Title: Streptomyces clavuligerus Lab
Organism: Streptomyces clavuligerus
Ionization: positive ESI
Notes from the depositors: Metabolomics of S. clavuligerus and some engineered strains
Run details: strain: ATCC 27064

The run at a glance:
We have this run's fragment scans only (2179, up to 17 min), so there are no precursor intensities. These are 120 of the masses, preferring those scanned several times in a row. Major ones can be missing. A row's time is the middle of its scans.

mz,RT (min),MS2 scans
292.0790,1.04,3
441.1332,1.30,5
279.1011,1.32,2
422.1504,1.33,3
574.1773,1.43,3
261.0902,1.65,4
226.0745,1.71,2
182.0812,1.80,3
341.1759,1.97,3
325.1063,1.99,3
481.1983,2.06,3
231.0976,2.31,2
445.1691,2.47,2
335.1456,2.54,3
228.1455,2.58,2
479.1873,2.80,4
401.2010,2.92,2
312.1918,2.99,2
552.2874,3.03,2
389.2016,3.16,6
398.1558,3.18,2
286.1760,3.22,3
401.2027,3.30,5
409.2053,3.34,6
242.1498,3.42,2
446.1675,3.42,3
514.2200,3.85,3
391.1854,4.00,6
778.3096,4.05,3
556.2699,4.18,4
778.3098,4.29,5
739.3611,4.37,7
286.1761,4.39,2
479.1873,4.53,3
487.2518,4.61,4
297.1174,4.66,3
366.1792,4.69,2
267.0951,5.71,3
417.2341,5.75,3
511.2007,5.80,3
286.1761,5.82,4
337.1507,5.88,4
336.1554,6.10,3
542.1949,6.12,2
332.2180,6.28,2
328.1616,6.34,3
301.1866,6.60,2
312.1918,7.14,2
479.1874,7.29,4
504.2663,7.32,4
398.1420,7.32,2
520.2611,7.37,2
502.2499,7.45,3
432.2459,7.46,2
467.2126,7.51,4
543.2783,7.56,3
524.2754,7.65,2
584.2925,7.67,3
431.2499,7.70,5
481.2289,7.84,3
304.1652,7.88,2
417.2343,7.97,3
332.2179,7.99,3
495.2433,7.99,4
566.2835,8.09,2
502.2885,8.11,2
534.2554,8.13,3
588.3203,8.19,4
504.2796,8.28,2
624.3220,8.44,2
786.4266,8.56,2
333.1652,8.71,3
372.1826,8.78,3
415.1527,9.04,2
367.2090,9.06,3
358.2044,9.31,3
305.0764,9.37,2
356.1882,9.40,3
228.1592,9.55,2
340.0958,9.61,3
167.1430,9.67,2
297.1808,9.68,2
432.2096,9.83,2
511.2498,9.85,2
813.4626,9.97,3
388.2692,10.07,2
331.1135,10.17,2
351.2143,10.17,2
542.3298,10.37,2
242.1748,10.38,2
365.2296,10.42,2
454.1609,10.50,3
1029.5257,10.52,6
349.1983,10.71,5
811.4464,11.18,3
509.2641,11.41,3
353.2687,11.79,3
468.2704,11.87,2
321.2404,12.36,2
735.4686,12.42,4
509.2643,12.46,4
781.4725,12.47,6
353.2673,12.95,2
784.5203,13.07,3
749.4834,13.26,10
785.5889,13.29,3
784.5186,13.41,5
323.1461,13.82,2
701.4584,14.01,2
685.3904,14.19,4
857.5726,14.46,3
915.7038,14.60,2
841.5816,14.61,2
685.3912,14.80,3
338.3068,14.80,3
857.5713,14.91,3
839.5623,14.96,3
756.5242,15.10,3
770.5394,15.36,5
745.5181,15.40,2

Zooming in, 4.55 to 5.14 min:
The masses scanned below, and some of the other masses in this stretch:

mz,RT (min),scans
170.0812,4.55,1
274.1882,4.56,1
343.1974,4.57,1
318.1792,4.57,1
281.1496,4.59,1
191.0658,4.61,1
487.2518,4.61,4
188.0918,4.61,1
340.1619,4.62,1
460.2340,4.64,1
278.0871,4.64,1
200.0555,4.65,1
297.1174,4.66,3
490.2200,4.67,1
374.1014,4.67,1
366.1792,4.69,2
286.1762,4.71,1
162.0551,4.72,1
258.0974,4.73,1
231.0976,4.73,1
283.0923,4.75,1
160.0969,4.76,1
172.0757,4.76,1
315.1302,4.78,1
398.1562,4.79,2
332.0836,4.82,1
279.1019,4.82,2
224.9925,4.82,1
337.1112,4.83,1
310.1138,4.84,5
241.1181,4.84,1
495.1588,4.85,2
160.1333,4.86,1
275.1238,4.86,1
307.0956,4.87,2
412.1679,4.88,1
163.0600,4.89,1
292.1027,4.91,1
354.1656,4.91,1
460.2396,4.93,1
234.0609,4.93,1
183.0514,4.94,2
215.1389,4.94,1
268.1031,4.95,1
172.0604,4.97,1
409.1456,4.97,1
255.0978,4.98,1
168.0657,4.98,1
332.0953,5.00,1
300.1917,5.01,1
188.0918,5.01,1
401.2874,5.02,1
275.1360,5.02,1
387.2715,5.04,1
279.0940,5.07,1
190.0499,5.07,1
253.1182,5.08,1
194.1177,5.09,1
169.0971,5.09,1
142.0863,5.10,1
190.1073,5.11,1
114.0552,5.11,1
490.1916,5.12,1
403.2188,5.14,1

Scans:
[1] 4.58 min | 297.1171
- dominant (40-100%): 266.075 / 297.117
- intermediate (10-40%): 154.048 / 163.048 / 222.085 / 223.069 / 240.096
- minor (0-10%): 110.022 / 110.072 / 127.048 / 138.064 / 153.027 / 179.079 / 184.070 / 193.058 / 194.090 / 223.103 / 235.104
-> Ion formula probably C10H18N4NaO5+. (p = 0.65).
Peak formulas, by exact mass:
- 110.022 C3H5NNaO2+
- 127.048 C3H8N2NaO2+
- 153.027 C4H6N2NaO3+
- 154.048 C5H9NNaO3+
- 163.048 C6H8N2NaO2+
- 179.079 C7H12N2NaO2+
- 184.070 C5H11N3NaO3+
- 194.090 C7H13N3NaO2+
- 222.085 C8H13N3NaO3+
- 223.069 C8H12N2NaO4+
- 240.096 C8H15N3NaO4+
- 266.075 C9H13N3NaO5+
- 297.117 C10H18N4NaO5+ precursor
Structure candidates for C10H18N4O5 [M+Na]+, most likely first:
- CNC(=O)NCC(NC(=O)CCNC(C)=O)C(=O)O (in silico) (0.13)
- something else (0.87)

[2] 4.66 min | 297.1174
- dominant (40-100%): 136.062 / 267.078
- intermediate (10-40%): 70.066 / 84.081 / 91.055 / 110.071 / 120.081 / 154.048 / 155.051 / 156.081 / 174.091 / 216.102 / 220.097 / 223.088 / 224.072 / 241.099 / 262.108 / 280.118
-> Ion formula probably C10H18N4NaO5+. Another ion of the same compound would help confirm this. Some main peaks are unassigned, so the spectrum may be mixed.

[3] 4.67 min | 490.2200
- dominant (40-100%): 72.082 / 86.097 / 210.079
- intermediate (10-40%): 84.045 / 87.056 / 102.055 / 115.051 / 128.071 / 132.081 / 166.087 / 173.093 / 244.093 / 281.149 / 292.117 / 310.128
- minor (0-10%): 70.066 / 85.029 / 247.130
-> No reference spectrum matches. Formula: undetermined. Fragments with one fitting formula: 173.093 C7H13N2O3+, 166.087 C9H12NO2+, 132.081 C9H10N+, 128.071 C6H10NO2+, 115.051 C4H7N2O2+, 102.055 C4H8NO2+, 87.056 C3H7N2O+, 86.097 C5H12N+, 84.045 C4H6NO+.

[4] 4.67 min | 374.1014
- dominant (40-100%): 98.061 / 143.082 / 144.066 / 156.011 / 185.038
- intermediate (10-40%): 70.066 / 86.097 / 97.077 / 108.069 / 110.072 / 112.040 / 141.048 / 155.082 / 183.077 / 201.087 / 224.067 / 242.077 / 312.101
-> [M+H]+ of C14H19N3O7S; a weak lead is Deacetylcephalosporin C, NC(CCCC(=O)NC1C(=O)N2C(C(=O)O)=C(CO)CSC12)C(=O)O or something close to it. (p = 0.50). Likely class: Lactams.
Peak formulas, by exact mass:
- 70.066 C4H8N+
- 86.097 C5H12N+
- 97.077 C5H9N2+
- 98.061 C5H8NO+
- 108.069 C6H8N2+•
- 110.072 C5H8N3+
- 112.040 C5H6NO2+
- 141.048 C6H9N2S+
- 143.082 C6H11N2O2+
- 144.066 C6H10NO3+
- 155.082 C7H11N2O2+
- 156.011 C6H6NO2S+
- 183.077 C8H11N2O3+
- 185.038 C7H9N2O2S+
- 201.087 C8H13N2O4+
- 224.067 C9H10N3O4+
- 242.077 C9H12N3O5+
- 312.101 C13H18N3O4S+
Structure candidates for C14H19N3O7S [M+H]+, most likely first:
- Deacetylcephalosporin C, NC(CCCC(=O)NC1C(=O)N2C(C(=O)O)=C(CO)CSC12)C(=O)O (0.31)
- C=C1CSC(C(NC(=O)CCCC(N)C(=O)O)C(=O)O)N=C1C(=O)O (0.04)
- something else (0.65)

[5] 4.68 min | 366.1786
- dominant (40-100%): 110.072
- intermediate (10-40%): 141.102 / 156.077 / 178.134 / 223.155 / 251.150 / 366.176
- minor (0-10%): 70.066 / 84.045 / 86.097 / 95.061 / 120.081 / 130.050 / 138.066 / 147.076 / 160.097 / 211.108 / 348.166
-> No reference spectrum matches. Ranked ion formulas (unconfirmed): C19H25N3NaO3+, score 0.09. Fragments with one fitting formula: 156.077 C6H10N3O2+, 147.076 C5H11N2O3+, 141.102 C7H13N2O+, 130.050 C5H8NO3+, 120.081 C8H10N+, 110.072 C5H8N3+, 95.061 C5H7N2+, 86.097 C5H12N+, 84.045 C4H6NO+.

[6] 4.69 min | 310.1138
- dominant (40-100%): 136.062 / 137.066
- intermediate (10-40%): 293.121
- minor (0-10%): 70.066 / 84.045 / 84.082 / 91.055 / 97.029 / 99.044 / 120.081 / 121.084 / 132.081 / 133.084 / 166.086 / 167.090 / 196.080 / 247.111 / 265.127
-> Ion formula probably C12H16N5O5+. (p = 0.68).
Peak formulas, by exact mass:
- 70.066 C4H8N+
- 99.044 C5H7O2+
- 120.081 C8H10N+
- 132.081 C9H10N+
- 136.062 C5H6N5+
Structure candidates for C12H15N5O5 [M+H]+, most likely first:
- CC(=O)OCC1OC(n2cnc3c(N)ncnc32)C(O)C1O (0.16)
- CC(=O)Nc1ncnc2c1ncn2C1OC(CO)C(O)C1O (0.04)
- something else (0.80)

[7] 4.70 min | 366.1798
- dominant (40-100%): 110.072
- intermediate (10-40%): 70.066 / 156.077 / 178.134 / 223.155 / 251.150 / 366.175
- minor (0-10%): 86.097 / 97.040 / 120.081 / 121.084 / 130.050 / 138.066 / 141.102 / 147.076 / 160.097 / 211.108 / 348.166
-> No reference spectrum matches. Ranked ion formulas (unconfirmed): C13H28N5O5S+, score 0.28. Fragments with one fitting formula: 160.097 C7H14NO3+, 156.077 C6H10N3O2+, 147.076 C5H11N2O3+, 141.102 C7H13N2O+, 138.066 C6H8N3O+, 130.050 C5H8NO3+, 120.081 C8H10N+, 110.072 C5H8N3+, 97.040 C4H5N2O+, 86.097 C5H12N+.

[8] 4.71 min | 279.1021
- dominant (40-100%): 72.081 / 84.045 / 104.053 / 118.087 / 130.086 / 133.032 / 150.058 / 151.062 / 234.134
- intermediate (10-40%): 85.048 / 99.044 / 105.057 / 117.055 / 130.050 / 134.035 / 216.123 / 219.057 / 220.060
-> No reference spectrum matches. Formula: undetermined. Fragments with one fitting formula: 151.062 C6H7N4O+, 130.086 C6H12NO2+, 130.050 C5H8NO3+, 118.087 C5H12NO2+, 117.055 C5H9O3+, 99.044 C5H7O2+, 84.045 C4H6NO+.

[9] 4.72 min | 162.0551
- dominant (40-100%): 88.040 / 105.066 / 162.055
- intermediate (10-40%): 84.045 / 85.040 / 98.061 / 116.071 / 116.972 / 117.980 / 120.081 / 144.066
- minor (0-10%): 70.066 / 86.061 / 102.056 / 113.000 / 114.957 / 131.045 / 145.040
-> Ion formula probably C9H8NO2+.

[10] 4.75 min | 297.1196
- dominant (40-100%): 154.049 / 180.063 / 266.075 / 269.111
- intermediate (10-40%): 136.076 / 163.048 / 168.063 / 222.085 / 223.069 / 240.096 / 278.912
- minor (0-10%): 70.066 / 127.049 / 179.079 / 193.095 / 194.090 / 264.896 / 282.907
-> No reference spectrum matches. Formula: undetermined. Fragments with one fitting formula: 136.076 C8H10NO+.

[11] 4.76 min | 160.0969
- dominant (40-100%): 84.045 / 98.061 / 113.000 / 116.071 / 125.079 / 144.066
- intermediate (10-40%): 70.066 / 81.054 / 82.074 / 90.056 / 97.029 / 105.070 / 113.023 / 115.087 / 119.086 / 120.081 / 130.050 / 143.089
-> C7H14NO3+; most likely C7H13NO3 as [M+H]+. No structure assigned. (p = 0.89).
Peak formulas, by exact mass:
- 70.066 C4H8N+
- 84.045 C4H6NO+
- 90.056 C3H8NO2+
- 97.029 C5H5O2+
- 98.061 C5H8NO+
- 116.071 C5H10NO2+
- 130.050 C5H8NO3+
- 144.066 C6H10NO3+

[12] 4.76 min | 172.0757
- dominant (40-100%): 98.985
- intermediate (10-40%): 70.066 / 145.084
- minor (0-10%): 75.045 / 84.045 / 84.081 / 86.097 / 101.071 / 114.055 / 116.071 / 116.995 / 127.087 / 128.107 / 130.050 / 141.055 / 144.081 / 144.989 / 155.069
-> Ion formula probably C11H10NO+. May be an in-source fragment. Some main peaks are unassigned, so the spectrum may be mixed.

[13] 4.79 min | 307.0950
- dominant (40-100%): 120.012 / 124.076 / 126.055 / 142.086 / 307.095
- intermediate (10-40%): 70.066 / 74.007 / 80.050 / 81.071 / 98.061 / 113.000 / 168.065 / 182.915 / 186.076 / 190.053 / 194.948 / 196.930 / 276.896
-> Ion formula probably C11H19N2O6S+. This scan alone may not settle the call. (p = 0.53).
Peak formulas, by exact mass:
- 70.066 C4H8N+
- 74.007 C2H4NS+
- 80.050 C5H6N+
- 81.071 C6H9+
- 98.061 C5H8NO+
- 120.012 C3H6NO2S+
- 124.076 C7H10NO+
- 126.055 C6H8NO2+
- 142.086 C7H12NO2+
- 168.065 C8H10NO3+
- 186.076 C8H12NO4+
- 190.053 C7H12NO3S+
- 307.095 C11H19N2O6S+ precursor

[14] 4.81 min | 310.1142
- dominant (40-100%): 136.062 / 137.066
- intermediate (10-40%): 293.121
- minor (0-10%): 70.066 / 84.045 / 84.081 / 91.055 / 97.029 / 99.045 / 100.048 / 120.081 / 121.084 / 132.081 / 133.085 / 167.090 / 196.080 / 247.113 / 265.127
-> Ion formula probably C12H16N5O5+. (p = 0.68).
Peak formulas, by exact mass:
- 70.066 C4H8N+
- 97.029 C5H5O2+
- 120.081 C8H10N+
- 136.062 C5H6N5+
Structure candidates for C12H15N5O5 [M+H]+, most likely first:
- CC(=O)OCC1OC(n2cnc3c(N)ncnc32)C(O)C1O (0.16)
- CC(=O)Nc1ncnc2c1ncn2C1OC(CO)C(O)C1O (0.04)
- something else (0.80)

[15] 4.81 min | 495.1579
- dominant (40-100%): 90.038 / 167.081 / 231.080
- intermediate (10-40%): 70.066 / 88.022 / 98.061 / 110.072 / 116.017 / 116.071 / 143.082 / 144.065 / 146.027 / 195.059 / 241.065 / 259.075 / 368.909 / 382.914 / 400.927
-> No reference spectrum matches. Formula: undetermined. Fragments with one fitting formula: 167.081 C8H11N2O2+, 144.065 C6H10NO3+, 143.082 C6H11N2O2+, 116.071 C5H10NO2+, 110.072 C5H8N3+, 98.061 C5H8NO+.

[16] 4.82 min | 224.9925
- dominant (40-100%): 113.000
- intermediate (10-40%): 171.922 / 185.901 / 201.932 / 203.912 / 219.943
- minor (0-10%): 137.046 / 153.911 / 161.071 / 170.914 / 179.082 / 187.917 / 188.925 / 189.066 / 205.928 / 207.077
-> Reads as inorganic or metal-containing ion. (p = 0.80)

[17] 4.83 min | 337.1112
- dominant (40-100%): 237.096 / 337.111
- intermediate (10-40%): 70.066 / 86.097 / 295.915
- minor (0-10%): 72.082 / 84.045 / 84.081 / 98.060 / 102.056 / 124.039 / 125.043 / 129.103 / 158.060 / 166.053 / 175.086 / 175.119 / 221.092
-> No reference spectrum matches. Formula: undetermined. Fragments with one fitting formula: 129.103 C6H13N2O+, 124.039 C6H6NO2+, 102.056 C4H8NO2+, 98.060 C5H8NO+, 86.097 C5H12N+, 84.081 C5H10N+, 84.045 C4H6NO+.

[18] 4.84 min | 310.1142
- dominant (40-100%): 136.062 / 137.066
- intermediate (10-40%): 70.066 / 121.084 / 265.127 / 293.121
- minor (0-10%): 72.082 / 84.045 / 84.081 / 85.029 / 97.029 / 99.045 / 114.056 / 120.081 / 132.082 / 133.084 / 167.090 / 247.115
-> Ion formula probably C12H16N5O5+. (p = 0.68).
Peak formulas, by exact mass:
- 70.066 C4H8N+
- 72.082 C4H10N+
- 84.045 C4H6NO+
- 84.081 C5H10N+
- 97.029 C5H5O2+
- 99.045 C5H7O2+
- 120.081 C8H10N+
- 136.062 C5H6N5+
Structure candidates for C12H15N5O5 [M+H]+, most likely first:
- CC(=O)OCC1OC(n2cnc3c(N)ncnc32)C(O)C1O (0.16)
- CC(=O)Nc1ncnc2c1ncn2C1OC(CO)C(O)C1O (0.04)
- something else (0.80)

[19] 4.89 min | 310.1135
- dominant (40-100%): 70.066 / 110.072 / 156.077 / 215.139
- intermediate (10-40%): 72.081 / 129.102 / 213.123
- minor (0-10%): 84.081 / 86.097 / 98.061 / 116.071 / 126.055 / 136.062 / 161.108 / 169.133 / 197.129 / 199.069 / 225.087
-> Composition C11H20NO9+; not identified further. Another ion of the same compound would help confirm this.

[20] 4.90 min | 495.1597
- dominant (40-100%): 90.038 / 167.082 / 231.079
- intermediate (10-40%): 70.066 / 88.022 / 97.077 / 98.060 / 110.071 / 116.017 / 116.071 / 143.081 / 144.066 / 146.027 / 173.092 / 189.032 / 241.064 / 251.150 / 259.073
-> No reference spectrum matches. Formula: undetermined. Fragments with one fitting formula: 173.092 C7H13N2O3+, 167.082 C8H11N2O2+, 144.066 C6H10NO3+, 143.081 C6H11N2O2+, 116.071 C5H10NO2+, 110.071 C5H8N3+, 98.060 C5H8NO+.

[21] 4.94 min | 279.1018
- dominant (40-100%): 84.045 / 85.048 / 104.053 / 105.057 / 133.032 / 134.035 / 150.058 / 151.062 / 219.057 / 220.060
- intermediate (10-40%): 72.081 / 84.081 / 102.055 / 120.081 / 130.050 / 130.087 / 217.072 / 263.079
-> Ion formula probably C10H19N2O5S+. This spectrum alone may not be enough to confirm it. (p = 0.56).
Peak formulas, by exact mass:
- 72.081 C4H10N+
- 84.045 C4H6NO+
- 84.081 C5H10N+
- 102.055 C4H8NO2+
- 104.053 C4H10NS+
- 105.057 C7H7N+•
- 120.081 C8H10N+
- 130.050 C5H8NO3+
- 130.087 C6H12NO2+
- 133.032 C5H9O2S+
- 150.058 C5H12NO2S+
Structure candidates for C10H18N2O5S [M+H]+, most likely first:
- Met-Glu, CSCCC(N)C(=O)NC(CCC(=O)O)C(=O)O (0.28)
- something else (0.72)

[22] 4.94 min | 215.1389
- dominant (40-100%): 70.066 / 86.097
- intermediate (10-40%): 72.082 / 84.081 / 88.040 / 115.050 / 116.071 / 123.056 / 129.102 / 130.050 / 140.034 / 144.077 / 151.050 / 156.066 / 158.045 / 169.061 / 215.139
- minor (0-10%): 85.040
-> C10H19N2O3+; most likely C10H18N2O3 as [M+H]+. No structure assigned. (p = 0.78). Likely class: Carboxylic acids and derivatives.
Peak formulas, by exact mass:
- 70.066 C4H8N+
- 72.082 C4H10N+
- 84.081 C5H10N+
- 85.040 C3H5N2O+
- 86.097 C5H12N+
- 88.040 C3H6NO2+
- 115.050 C4H7N2O2+
- 116.071 C5H10NO2+
- 129.102 C6H13N2O+
- 130.050 C5H8NO3+
- 156.066 C7H10NO3+
- 215.139 C10H19N2O3+ precursor

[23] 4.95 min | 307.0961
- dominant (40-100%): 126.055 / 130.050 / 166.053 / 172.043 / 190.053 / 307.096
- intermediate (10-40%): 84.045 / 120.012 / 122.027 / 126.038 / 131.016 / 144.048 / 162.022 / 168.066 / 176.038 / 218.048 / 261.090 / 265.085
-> C11H19N2O6S+; most likely C11H18N2O6S as [M+H]+. No structure assigned. (p = 0.80).
Peak formulas, by exact mass:
- 84.045 C4H6NO+
- 120.012 C3H6NO2S+
- 122.027 C3H8NO2S+
- 126.038 C6H8NS+
- 126.055 C6H8NO2+
- 130.050 C5H8NO3+
- 131.016 C5H7O2S+
- 144.048 C6H10NOS+
- 162.022 C5H8NO3S+
- 166.053 C5H12NO3S+
- 168.066 C8H10NO3+
- 172.043 C7H10NO2S+
- 176.038 C6H10NO3S+
- 190.053 C7H12NO3S+
- 218.048 C8H12NO4S+
- 261.090 C10H17N2O4S+
- 265.085 C9H17N2O5S+
- 307.096 C11H19N2O6S+ precursor

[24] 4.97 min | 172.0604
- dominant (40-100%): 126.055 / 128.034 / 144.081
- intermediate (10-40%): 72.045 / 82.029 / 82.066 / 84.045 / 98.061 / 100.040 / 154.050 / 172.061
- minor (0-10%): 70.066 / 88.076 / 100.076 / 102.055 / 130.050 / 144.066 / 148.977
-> C7H10NO4+; most likely C7H9NO4 as [M+H]+. No structure assigned. (p = 0.82).
Peak formulas, by exact mass:
- 70.066 C4H8N+
- 72.045 C3H6NO+
- 82.029 C4H4NO+
- 82.066 C5H8N+
- 84.045 C4H6NO+
- 88.076 C4H10NO+
- 98.061 C5H8NO+
- 100.040 C4H6NO2+
- 100.076 C5H10NO+
- 102.055 C4H8NO2+
- 126.055 C6H8NO2+
- 128.034 C5H6NO3+
- 130.050 C5H8NO3+
- 144.066 C6H10NO3+
- 154.050 C7H8NO3+
- 172.061 C7H10NO4+ precursor

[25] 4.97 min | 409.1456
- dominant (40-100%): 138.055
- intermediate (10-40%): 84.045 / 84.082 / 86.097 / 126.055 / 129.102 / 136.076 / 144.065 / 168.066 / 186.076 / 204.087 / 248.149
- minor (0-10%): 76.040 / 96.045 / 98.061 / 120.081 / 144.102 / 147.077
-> C15H25N2O11+; most likely C15H24N2O11 as [M+H]+. No structure assigned. (p = 0.78).
Peak formulas, by exact mass:
- 76.040 C2H6NO2+
- 84.045 C4H6NO+
- 84.082 C5H10N+
- 86.097 C5H12N+
- 96.045 C5H6NO+
- 98.061 C5H8NO+
- 120.081 C8H10N+
- 126.055 C6H8NO2+
- 129.102 C6H13N2O+
- 136.076 C8H10NO+
- 138.055 C7H8NO2+
- 144.065 C6H10NO3+
- 144.102 C7H14NO2+
- 147.077 C5H11N2O3+
- 168.066 C8H10NO3+
- 186.076 C8H12NO4+
- 204.087 C8H14NO5+

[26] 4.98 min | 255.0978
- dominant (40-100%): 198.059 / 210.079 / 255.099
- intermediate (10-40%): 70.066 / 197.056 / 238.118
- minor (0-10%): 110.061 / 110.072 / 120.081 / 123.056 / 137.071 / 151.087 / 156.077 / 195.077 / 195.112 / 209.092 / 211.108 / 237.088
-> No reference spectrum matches. Formula: undetermined. Mass differences fit CH2O2 to 209.092. Fragments with one fitting formula: 151.087 C8H11N2O+, 137.071 C7H9N2O+, 123.056 C6H7N2O+, 120.081 C8H10N+, 110.072 C5H8N3+, 110.061 C6H8NO+.

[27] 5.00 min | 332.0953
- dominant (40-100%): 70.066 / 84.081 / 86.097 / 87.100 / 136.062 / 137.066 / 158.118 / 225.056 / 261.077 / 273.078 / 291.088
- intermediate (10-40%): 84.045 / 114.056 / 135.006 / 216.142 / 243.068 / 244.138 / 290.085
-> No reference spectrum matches. Formula: undetermined. Mass differences fit C2H2O to 290.085. Fragments with one fitting formula: 136.062 C5H6N5+, 114.056 C5H8NO2+, 86.097 C5H12N+, 84.081 C5H10N+, 70.066 C4H8N+.

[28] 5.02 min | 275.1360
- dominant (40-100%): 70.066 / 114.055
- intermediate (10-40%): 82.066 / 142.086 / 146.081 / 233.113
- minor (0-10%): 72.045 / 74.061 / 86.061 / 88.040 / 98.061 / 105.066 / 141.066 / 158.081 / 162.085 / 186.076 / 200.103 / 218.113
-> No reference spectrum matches. Formula: undetermined. Fragments with one fitting formula: 158.081 C7H12NO3+, 146.081 C6H12NO3+, 142.086 C7H12NO2+, 114.055 C5H8NO2+, 105.066 C3H9N2O2+, 86.061 C4H8NO+, 82.066 C5H8N+.

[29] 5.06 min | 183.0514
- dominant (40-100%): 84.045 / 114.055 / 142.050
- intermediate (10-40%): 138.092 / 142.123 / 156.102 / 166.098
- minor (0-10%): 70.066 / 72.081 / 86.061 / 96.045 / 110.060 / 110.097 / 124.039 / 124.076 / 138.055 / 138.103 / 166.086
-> Composition C6H7N4O3+; not identified further. This scan alone may not settle the call.

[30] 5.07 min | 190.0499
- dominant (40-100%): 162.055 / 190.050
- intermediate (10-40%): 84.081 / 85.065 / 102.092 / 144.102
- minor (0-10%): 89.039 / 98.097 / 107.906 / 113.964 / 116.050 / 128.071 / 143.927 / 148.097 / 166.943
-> Ion formula probably C10H8NO3+. This spectrum alone may not be enough to confirm it. (p = 0.84).
Peak formulas, by exact mass:
- 162.055 C9H8NO2+
- 190.050 C10H8NO3+ precursor
Structure candidates for C10H7NO3 [M+H]+, most likely first:
- Kynurenic acid, O=C(O)c1cc(=O)c2ccccc2[nH]1 (0.38)
- 8-hydroxy-2-quinolinecarboxylic acid, O=C(O)c1ccc2cccc(O)c2n1 (0.04)
- something else (0.58)

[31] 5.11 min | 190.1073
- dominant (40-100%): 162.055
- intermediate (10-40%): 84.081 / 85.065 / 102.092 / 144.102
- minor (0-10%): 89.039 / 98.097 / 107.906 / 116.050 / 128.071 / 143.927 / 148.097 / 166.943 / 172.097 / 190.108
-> Composition C8H16NO4+; not identified further. (p = 1.00). Likely class: Carboxylic acids and derivatives.
Peak formulas, by exact mass:
- 84.081 C5H10N+
- 85.065 C5H9O+
- 102.092 C5H12NO+
- 144.102 C7H14NO2+
- 148.097 C6H14NO3+
- 190.108 C8H16NO4+ precursor

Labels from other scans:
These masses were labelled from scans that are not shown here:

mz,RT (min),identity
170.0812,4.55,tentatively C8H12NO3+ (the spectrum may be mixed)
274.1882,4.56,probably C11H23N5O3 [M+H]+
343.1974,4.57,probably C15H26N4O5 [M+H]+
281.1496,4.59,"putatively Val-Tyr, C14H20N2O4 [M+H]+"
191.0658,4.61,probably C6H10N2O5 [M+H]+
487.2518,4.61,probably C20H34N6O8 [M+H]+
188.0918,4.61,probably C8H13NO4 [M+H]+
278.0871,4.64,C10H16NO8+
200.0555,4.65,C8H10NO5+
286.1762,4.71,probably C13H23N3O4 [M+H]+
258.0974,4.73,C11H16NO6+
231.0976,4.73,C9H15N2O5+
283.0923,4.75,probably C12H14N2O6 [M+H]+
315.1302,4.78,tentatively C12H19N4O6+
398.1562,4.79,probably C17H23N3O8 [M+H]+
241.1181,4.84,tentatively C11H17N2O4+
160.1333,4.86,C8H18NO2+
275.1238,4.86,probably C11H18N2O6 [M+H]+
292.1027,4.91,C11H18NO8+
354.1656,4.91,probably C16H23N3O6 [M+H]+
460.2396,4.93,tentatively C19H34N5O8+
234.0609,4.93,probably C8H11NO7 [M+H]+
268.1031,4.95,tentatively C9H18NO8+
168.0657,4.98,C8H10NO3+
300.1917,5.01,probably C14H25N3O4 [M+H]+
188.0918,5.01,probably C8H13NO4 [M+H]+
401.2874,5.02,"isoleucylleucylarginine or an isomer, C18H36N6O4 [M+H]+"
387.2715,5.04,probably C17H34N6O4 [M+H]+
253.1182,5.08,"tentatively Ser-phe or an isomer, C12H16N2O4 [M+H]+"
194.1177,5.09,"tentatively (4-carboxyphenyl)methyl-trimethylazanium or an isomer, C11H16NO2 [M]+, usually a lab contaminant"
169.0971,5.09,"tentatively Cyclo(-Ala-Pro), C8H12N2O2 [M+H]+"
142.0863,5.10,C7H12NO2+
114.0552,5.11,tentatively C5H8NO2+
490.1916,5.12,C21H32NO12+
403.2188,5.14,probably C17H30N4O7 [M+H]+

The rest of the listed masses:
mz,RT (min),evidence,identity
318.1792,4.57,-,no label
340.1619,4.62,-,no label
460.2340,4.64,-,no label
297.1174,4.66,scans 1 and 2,tentatively C10H18N4NaO5+
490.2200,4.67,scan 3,no label
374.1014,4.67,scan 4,"tentatively Deacetylcephalosporin C or an isomer, C14H19N3O7S [M+H]+"
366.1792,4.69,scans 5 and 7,no label
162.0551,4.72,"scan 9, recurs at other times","tentatively C9H8NO2+ (perhaps background, or a peak's tail)"
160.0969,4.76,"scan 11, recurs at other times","probably C7H13NO3 [M+H]+ (perhaps background, or a peak's tail)"
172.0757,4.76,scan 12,tentatively C11H10NO+ (the spectrum may be mixed)
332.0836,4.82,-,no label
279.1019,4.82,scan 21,tentatively C10H19N2O5S+
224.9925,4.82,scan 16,probably an inorganic or metal-containing ion
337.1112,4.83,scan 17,no label
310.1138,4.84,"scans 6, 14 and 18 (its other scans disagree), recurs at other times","tentatively C12H16N5O5+ (perhaps background, or a peak's tail)"
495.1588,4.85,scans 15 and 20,no label
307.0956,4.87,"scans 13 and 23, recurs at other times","probably C11H18N2O6S [M+H]+ (perhaps background, or a peak's tail)"
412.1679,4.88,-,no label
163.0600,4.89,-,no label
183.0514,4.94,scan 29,probably C6H7N4O3+
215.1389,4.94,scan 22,probably C10H18N2O3 [M+H]+
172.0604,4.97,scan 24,probably C7H9NO4 [M+H]+
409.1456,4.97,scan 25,probably C15H24N2O11 [M+H]+
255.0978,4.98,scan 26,no label
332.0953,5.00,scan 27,no label
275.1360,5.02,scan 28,no label
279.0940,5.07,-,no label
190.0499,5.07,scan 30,tentatively C10H8NO3+
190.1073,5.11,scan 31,C8H16NO4+